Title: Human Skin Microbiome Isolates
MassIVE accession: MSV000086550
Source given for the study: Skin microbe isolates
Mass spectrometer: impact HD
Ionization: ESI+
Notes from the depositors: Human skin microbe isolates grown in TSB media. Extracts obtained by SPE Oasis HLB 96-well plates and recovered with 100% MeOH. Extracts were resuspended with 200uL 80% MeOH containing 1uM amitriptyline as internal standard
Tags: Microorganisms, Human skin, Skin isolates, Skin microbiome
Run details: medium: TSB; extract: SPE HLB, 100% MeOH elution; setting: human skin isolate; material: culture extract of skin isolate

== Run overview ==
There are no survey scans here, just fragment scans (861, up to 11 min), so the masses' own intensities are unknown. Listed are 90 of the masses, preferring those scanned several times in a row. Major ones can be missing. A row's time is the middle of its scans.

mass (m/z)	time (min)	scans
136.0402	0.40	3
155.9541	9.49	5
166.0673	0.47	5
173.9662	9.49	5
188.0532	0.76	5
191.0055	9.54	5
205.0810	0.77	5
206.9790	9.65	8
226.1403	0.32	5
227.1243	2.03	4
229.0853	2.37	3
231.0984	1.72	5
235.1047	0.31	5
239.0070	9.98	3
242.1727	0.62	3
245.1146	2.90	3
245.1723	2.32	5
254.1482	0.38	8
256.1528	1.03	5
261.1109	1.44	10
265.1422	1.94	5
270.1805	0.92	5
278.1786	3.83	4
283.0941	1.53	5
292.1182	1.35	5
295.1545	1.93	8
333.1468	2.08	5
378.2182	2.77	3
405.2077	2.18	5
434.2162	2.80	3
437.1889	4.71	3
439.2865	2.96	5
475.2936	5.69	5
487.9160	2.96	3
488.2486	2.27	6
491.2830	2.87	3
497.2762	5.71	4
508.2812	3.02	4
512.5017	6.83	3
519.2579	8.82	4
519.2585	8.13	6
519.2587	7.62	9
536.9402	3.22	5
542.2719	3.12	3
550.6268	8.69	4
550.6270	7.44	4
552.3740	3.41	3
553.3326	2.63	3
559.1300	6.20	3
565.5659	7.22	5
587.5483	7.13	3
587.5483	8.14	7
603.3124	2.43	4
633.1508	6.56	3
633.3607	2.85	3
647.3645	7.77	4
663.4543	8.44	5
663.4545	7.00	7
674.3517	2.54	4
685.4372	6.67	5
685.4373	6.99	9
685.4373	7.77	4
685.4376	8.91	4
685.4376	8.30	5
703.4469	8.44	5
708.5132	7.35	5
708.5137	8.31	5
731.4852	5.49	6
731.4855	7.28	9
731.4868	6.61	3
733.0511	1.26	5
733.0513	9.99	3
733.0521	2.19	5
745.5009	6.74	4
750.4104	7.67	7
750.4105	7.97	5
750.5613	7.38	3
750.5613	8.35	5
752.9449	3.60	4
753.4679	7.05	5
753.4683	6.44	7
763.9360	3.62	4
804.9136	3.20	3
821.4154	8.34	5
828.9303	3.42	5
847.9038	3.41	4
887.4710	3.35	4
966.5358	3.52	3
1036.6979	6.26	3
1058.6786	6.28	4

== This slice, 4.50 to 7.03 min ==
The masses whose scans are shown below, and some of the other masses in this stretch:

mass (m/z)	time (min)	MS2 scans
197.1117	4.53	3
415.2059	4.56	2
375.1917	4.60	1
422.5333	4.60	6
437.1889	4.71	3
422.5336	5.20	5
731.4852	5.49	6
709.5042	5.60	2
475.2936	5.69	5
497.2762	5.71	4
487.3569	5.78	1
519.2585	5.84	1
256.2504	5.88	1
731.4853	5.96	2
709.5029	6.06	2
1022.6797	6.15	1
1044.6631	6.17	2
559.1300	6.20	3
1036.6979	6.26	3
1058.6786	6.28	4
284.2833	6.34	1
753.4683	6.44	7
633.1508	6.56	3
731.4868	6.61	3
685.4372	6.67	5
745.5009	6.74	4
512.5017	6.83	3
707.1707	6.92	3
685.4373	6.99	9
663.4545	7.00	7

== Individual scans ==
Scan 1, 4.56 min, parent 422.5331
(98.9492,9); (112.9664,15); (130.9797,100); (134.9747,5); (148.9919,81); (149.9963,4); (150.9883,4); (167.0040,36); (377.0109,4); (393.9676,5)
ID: Reads as inorganic or metal-containing ion. Estimated probability 0.80.

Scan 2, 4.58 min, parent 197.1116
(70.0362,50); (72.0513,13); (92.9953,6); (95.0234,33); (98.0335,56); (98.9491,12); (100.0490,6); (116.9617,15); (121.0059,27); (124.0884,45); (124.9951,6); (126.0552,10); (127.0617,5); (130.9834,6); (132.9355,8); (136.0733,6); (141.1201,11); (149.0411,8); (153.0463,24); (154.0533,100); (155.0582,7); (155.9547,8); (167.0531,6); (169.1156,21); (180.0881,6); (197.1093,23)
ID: Precursor loses CO to 169.1156.

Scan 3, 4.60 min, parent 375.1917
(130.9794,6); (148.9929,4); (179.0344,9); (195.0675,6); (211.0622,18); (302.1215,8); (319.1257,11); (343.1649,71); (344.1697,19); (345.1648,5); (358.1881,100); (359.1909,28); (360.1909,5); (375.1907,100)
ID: Precursor loses CH4O to 343.1649. Tentative composition C20H27N2O5+. This ion alone may not settle the call. Estimated probability 0.60.

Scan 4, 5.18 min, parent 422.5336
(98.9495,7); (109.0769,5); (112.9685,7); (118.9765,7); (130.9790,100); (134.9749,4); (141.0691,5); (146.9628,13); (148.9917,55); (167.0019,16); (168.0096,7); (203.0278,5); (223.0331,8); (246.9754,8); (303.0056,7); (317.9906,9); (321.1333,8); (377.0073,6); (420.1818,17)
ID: Reads as inorganic or metal-containing ion. Estimated probability 0.80.

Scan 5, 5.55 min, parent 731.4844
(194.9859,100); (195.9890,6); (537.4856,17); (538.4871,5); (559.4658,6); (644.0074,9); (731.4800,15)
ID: The ion is C37H73NaO10P+. This ion alone may not settle the call.

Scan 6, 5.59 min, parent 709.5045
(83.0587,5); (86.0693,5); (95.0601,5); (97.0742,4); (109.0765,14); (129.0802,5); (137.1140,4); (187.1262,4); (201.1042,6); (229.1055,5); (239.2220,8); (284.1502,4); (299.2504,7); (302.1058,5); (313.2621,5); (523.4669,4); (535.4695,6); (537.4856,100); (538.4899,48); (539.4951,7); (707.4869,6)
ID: The ion is C37H74O10P+.

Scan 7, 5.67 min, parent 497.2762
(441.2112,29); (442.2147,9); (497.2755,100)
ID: Tentative composition C26H34N8NaO+. A better scan would help confirm this. Estimated probability 0.78.

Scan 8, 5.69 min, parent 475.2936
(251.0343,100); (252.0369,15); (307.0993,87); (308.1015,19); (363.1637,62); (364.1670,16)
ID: Tentative composition C26H35N8O+. This ion alone may not settle the call. Much of the strong signal is not assigned to this ion.

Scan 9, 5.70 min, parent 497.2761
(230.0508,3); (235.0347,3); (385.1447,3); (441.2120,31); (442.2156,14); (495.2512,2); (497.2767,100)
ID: Precursor loses C4H8 to 441.2120. Tentative composition C26H34N8NaO+. A better scan would help confirm this. Estimated probability 0.78.

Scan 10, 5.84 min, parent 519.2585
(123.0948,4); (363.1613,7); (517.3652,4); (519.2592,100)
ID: Tentative composition C27H36N4NaO5+. This ion alone may not settle the call.

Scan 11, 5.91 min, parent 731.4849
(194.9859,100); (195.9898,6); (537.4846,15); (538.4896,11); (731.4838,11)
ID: Tentative composition C37H73NaO10P+. This ion alone may not settle the call.

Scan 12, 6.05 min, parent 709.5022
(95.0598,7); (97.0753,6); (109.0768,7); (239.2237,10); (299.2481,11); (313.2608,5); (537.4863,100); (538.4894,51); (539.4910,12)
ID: Tentative composition C37H74O10P+.

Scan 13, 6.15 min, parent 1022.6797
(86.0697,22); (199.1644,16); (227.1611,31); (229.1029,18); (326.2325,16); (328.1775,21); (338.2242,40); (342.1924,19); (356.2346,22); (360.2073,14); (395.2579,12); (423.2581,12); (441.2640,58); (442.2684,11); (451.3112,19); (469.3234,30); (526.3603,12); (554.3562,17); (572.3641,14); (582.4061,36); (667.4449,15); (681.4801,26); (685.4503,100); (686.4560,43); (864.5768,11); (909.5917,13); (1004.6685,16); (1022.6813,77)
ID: Precursor loses H2O to 1004.6685. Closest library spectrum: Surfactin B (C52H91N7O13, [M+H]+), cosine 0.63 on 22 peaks; too weak to name it. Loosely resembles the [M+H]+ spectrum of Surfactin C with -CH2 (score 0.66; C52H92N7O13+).

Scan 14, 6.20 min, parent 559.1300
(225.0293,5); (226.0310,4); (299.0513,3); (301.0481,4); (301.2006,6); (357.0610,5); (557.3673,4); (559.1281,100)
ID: Tentative composition C26H25ClN6NaO3S+. A better scan would help confirm this. Estimated probability 0.69.
Possible structures for C26H25ClN6O3S [M+Na]+ (probability): N#CCCN(C1CCCC1)S(=O)(=O)c1ccc(Nc2ncc3c(n2)-c2ccc(Cl)cc2NC(=O)C3)cc1 0.08 | [C-]#[N+]CCN(C1CCCC1)S(=O)(=O)c1ccc(Nc2ncc3c(n2)-c2ccc(Cl)cc2NC(=O)C3)cc1 0.03 | none of these 0.89

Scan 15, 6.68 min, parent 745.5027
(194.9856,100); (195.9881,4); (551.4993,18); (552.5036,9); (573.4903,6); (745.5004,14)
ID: Tentative composition C38H75NaO10P+. This ion alone may not settle the call.

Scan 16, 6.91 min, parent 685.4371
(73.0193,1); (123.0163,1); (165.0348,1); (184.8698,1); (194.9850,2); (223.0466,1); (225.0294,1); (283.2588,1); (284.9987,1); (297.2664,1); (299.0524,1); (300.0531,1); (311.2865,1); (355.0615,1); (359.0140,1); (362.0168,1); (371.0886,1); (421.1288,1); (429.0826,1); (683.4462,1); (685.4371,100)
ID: The ion is C42H63NaO4P+. This ion alone may not settle the call.

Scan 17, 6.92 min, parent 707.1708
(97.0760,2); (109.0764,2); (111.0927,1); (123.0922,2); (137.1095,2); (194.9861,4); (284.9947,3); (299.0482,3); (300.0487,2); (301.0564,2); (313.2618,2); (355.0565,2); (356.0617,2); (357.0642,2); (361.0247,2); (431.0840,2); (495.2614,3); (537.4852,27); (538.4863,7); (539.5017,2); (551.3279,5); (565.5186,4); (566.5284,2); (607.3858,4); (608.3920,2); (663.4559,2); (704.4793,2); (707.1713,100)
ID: Fragments with one fitting formula: 123.0922 C7H11N2+, 109.0764 C6H9N2+, 97.0760 C5H9N2+.

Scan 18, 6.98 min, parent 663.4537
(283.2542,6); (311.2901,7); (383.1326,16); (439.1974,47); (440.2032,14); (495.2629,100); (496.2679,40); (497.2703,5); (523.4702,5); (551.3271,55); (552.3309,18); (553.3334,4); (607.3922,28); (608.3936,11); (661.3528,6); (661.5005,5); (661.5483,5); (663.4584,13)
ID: The ion is C42H64O4P+. A better scan would help confirm this.

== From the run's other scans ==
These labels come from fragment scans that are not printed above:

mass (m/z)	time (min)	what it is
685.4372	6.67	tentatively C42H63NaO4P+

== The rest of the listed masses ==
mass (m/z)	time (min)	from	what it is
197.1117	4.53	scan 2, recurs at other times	not assigned (perhaps background, or a peak's tail)
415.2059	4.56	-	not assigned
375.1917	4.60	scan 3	tentatively C20H27N2O5+
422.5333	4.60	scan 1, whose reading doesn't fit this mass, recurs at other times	not assigned (perhaps background, or a peak's tail)
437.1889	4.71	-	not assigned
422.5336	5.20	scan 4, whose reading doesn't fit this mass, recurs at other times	not assigned (perhaps background, or a peak's tail)
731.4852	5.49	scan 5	probably C37H73NaO10P+
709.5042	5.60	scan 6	probably C37H74O10P+
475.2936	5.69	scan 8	tentatively C26H35N8O+ (the spectrum may be mixed)
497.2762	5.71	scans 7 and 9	tentatively C26H34N8NaO+
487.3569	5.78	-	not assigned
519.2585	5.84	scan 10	tentatively C27H36N4NaO5+
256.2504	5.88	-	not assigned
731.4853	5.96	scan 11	tentatively C37H73NaO10P+
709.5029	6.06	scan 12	tentatively C37H74O10P+
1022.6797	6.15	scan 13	not assigned
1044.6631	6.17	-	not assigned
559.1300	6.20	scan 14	tentatively C26H25ClN6NaO3S+
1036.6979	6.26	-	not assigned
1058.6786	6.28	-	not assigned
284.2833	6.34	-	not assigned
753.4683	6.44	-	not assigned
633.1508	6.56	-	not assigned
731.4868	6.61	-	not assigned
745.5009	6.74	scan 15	tentatively C38H75NaO10P+
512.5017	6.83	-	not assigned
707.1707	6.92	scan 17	not assigned
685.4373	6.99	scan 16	probably C42H63NaO4P+
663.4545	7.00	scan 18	probably C42H64O4P+